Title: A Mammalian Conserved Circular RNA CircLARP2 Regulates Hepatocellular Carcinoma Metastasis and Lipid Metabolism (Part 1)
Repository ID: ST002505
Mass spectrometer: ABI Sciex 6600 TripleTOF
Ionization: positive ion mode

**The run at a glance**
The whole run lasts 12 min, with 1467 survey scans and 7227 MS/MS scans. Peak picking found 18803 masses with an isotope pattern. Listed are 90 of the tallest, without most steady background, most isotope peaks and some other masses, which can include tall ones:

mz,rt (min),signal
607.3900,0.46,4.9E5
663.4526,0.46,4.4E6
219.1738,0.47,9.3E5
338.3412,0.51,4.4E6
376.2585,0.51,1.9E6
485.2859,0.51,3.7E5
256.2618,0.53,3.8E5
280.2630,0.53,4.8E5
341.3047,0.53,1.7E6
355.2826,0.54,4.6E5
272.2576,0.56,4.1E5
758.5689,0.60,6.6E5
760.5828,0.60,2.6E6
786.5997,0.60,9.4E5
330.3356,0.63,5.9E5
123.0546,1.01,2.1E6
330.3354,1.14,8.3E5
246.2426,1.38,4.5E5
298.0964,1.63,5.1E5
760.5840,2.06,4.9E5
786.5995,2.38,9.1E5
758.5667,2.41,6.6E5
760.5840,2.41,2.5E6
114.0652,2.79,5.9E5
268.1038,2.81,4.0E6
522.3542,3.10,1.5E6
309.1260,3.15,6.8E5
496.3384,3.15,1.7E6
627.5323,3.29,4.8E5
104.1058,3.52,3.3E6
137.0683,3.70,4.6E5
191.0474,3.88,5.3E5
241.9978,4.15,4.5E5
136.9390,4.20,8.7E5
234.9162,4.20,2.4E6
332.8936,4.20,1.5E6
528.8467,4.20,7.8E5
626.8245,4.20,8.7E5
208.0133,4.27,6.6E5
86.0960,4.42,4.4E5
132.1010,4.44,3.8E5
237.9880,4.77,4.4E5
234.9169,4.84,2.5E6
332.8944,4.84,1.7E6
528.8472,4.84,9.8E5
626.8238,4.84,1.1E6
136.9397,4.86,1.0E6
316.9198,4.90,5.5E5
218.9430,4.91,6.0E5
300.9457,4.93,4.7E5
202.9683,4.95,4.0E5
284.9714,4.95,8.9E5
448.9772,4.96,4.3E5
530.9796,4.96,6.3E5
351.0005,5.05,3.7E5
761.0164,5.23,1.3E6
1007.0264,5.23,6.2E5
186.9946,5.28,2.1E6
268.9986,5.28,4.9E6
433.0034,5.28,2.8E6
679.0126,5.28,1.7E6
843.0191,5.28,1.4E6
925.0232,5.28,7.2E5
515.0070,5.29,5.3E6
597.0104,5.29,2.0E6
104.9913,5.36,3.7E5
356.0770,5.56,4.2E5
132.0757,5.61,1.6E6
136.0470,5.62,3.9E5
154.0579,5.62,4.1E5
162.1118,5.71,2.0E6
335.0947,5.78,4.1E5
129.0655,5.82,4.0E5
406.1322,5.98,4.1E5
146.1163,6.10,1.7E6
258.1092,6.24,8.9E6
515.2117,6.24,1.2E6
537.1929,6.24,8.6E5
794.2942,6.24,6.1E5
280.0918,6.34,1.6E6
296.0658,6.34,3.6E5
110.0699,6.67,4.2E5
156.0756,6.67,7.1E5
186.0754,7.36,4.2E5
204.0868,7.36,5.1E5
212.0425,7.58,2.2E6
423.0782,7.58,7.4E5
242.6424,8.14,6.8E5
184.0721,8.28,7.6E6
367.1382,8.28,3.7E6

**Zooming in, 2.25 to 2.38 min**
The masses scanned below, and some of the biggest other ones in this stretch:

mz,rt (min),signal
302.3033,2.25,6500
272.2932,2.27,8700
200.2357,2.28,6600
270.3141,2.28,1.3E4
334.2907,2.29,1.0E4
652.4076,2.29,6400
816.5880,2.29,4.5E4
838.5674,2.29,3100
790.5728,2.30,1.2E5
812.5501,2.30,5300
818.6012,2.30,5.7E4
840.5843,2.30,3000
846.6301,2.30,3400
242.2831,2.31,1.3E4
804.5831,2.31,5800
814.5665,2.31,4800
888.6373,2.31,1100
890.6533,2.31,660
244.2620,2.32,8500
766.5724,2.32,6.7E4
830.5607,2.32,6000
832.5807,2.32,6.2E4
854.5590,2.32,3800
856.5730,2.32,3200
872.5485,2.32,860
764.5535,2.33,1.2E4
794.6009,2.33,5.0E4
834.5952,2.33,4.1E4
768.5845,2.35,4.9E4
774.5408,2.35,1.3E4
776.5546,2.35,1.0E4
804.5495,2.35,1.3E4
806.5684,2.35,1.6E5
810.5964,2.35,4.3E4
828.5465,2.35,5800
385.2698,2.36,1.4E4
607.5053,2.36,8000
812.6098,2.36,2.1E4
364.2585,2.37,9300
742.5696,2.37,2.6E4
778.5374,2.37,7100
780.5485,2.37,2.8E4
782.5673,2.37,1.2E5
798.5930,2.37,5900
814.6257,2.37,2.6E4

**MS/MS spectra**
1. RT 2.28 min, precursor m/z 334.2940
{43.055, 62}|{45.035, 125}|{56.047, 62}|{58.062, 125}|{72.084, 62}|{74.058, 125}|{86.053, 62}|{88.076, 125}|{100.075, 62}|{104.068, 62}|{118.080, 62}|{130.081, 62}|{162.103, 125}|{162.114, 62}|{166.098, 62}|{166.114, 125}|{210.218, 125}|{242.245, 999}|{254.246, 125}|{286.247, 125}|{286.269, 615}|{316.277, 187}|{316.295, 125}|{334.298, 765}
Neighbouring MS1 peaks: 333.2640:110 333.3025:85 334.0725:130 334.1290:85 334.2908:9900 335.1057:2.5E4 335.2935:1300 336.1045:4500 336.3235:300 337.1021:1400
Low-mass fragments fit 88.076 C4H10NO+, 43.055 C3H7+.

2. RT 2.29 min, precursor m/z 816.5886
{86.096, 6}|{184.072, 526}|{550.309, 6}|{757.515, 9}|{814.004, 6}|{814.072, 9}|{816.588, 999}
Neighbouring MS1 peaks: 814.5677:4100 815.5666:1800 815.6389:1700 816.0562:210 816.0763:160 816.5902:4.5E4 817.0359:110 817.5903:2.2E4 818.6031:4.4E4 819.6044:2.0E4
Best ion formula, uncertain: C46H84NNaO7P+. (p = 0.85) Likely class: Glycerophospholipids.

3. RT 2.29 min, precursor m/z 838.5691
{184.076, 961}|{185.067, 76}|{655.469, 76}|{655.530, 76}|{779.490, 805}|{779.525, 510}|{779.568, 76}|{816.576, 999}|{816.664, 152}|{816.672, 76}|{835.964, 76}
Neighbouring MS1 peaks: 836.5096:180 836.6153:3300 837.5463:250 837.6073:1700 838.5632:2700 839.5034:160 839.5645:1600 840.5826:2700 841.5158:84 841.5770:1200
Best ion formula, uncertain: C45H86KNO8P+. This ion alone may not settle the call.

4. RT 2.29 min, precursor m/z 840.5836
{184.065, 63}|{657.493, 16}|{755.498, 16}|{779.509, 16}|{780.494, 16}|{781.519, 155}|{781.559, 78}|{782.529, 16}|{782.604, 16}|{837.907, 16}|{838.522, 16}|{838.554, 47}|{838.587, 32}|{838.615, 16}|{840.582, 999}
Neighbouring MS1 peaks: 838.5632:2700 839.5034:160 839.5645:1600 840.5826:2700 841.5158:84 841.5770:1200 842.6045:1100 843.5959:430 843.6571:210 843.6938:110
Composition C48H84NNaO7P+; not identified further. This ion alone may not settle the call.

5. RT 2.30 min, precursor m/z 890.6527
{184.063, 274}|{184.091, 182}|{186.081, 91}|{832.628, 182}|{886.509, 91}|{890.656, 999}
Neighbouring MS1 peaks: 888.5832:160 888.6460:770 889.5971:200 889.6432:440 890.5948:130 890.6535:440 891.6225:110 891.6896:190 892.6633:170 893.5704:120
Best ion formula, uncertain: C52H91NO8P+. What was isolated is the M+2 isotope of that ion.

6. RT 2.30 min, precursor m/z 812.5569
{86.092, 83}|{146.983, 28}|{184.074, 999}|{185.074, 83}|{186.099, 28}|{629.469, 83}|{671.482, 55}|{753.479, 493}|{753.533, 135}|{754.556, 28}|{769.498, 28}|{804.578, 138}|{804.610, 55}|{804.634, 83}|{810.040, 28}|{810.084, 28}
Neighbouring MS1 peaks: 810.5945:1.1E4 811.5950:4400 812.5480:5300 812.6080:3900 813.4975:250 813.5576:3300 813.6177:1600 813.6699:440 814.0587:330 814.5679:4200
Composition C46H80NNaO7P+; not identified further. (p = 0.97). Likely class: Glycerophospholipids. This ion alone may not settle the call.
Peak formulas, by exact mass:
  753.479 C43H71NaO7P+ loss of C3H9N

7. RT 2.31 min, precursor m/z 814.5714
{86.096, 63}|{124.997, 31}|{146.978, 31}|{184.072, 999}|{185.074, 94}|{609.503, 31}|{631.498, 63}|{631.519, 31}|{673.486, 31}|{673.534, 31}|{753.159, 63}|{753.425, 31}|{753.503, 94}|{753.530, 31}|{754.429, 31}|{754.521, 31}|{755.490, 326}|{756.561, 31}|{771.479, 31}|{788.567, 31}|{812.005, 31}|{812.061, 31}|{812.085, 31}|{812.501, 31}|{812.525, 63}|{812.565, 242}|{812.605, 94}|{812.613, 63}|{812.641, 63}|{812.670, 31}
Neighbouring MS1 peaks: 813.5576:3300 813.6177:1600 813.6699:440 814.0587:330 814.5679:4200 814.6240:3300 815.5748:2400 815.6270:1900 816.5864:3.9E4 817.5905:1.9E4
Composition C46H82NNaO7P+; not identified further. This ion alone may not settle the call. (p = 0.96).
Peak formulas, by exact mass:
  86.096 C5H12N+

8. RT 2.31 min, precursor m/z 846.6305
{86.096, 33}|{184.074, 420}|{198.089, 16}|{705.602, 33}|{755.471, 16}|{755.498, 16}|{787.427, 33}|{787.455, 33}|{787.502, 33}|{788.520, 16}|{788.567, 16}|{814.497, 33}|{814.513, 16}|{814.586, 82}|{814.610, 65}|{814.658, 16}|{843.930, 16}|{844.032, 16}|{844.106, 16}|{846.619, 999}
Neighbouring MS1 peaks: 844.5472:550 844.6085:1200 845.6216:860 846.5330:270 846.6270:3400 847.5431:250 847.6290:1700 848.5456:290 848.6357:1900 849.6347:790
[M+H]+ of PC O-42:7, C50H88NO7P (rule-based lipid annotation).
Peak formulas, by exact mass:
  814.610 C49H85NO6P+ loss of CH4O
  86.096 C5H12N+

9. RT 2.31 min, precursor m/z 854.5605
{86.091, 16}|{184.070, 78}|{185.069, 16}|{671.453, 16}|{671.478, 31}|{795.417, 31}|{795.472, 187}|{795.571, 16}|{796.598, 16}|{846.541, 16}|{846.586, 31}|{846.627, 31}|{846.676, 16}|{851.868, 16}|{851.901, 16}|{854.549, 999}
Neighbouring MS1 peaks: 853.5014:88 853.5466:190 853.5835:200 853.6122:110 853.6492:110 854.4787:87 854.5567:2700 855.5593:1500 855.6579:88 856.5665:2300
Best ion formula, uncertain: C48H82NNaO8P+. This ion alone may not settle the call.

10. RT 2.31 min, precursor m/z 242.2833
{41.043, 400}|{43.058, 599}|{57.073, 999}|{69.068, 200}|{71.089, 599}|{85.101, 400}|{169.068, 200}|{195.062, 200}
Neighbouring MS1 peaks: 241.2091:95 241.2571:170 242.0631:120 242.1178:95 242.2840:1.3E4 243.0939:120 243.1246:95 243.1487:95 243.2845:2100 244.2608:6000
Composition C16H36N+; not identified further. This scan alone may not settle the call. Much of the strong signal is not assigned to this ion.

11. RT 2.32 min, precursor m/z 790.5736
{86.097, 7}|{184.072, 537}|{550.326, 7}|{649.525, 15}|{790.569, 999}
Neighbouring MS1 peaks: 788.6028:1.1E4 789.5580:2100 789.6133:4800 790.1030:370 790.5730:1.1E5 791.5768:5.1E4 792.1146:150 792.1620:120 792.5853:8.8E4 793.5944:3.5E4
Composition C44H82NNaO7P+; not identified further. This ion alone may not settle the call. (p = 0.97)

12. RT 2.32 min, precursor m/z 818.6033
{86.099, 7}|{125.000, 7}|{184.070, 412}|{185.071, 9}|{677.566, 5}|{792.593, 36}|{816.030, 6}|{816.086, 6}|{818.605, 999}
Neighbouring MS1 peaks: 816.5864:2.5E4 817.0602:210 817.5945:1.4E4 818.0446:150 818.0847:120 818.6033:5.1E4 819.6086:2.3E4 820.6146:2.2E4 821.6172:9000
Best ion formula, uncertain: C48H85NO7P+. This spectrum alone may not be enough to confirm it.

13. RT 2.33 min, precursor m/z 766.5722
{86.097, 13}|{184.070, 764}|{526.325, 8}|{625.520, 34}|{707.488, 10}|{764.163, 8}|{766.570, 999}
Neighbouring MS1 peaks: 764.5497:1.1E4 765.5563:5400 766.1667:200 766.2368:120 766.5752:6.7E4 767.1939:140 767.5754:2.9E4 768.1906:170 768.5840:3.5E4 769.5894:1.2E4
Composition C44H81NO7P+; not identified further. This scan alone may not settle the call.

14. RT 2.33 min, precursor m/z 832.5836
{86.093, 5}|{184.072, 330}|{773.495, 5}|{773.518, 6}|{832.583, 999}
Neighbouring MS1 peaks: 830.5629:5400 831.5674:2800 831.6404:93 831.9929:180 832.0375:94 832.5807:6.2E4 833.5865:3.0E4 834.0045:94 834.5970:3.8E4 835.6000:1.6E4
Likely formula C48H82NO8P ([M+H]+, ion C48H83NO8P+). (p = 0.81).
Peak formulas, by exact mass:
  832.583 C48H83NO8P+ precursor
  184.072 C5H15NO4P+

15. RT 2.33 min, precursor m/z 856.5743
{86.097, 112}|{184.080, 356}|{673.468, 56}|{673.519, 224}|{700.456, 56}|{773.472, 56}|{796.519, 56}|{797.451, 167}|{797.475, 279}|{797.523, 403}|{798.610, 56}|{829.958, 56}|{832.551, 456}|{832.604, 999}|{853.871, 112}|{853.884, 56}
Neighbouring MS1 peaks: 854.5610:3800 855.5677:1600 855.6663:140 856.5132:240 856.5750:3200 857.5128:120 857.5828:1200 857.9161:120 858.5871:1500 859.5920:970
Best ion formula, uncertain: C48H84NNaO8P+. This ion alone may not settle the call.

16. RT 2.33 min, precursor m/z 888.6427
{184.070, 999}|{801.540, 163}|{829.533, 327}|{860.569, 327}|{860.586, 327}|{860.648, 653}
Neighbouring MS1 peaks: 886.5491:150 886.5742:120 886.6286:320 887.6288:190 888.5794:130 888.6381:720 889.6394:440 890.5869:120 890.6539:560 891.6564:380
Best ion formula, uncertain: C52H91NO8P+.

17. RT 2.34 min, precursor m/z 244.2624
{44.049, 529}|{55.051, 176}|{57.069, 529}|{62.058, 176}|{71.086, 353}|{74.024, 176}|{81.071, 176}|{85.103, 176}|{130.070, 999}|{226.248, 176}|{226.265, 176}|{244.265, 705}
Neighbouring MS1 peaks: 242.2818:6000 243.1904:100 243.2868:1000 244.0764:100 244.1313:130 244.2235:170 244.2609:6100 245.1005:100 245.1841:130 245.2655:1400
Low-mass fragments fit 71.086 C5H11+, 57.069 C4H9+, 44.049 C2H6N+.

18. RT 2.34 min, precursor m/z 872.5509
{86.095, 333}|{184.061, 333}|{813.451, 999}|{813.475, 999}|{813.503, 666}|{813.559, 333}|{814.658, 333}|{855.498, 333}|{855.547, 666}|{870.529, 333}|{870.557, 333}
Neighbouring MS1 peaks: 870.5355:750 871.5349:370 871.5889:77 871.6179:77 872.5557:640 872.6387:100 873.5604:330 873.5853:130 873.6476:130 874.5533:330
Comes out with scan 15, and together they fit one molecule, C48H84NO8P, as [M+Na]+ there and [M+K]+ here. The ion is then C48H84KNO8P+.

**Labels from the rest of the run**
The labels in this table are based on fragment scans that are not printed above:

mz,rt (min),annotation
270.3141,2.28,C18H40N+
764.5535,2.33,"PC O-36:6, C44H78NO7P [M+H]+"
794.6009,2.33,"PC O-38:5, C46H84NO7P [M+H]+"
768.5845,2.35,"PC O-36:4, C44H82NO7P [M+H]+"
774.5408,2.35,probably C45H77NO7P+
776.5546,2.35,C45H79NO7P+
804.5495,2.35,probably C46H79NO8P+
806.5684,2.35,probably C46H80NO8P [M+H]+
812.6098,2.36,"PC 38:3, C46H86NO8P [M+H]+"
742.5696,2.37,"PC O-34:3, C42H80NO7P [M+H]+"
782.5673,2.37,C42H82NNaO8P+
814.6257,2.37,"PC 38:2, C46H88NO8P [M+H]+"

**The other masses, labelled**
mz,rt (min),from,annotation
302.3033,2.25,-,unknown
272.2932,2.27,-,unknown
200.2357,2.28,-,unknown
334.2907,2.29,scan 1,unknown
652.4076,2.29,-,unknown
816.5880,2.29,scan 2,tentatively C46H84NNaO7P+
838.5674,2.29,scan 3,tentatively C45H86KNO8P+
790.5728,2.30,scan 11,probably C44H82NNaO7P+
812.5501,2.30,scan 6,probably C46H80NNaO7P+
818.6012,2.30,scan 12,tentatively C48H85NO7P+
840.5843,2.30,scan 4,probably C48H84NNaO7P+
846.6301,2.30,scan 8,"PC O-42:7, C50H88NO7P [M+H]+"
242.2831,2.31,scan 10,probably C16H36N+ (the spectrum may be mixed)
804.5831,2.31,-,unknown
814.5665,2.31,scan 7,probably C46H82NNaO7P+
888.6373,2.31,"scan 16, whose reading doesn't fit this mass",unknown
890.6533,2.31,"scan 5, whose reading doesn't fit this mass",unknown
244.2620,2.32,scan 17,unknown
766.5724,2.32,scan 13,probably C44H81NO7P+
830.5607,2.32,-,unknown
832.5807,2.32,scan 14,probably C48H82NO8P [M+H]+
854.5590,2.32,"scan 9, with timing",probably [M+Na]+ of the molecule that gives 832.5807 (C48H82NO8P)
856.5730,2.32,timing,probably [M+Na]+ of the molecule that gives 872.5485 (tentatively C48H84NO8P)
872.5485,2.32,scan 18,"tentatively C48H84KNO8P+, which with 856.5730 fits [M+K]+ of C48H84NO8P"
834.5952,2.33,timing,probably [M+Na]+ of the molecule that gives 812.6098 (PC 38:3)
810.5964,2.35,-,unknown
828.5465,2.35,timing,probably [M+Na]+ of the molecule that gives 806.5684 (C46H80NO8P)
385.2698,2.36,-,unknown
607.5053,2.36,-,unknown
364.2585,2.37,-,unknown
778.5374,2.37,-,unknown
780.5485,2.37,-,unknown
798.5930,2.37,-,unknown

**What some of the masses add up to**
- At 2.32 min, 2 masses probably come from one molecule, C48H82NO8P: 832.5807 [M+H]+ and 854.5590 [M+Na]+.
- At 2.32 min, 2 masses probably come from one molecule, C48H84NO8P: 872.5485 [M+K]+ and 856.5730 [M+Na]+.
- At 2.35 min, 2 masses probably come from one molecule, C46H80NO8P: 806.5684 [M+H]+ and 828.5465 [M+Na]+.
- At 2.36 min, 2 masses probably come from one molecule, PC 38:3 (C46H86NO8P): 812.6098 [M+H]+ and 834.5952 [M+Na]+.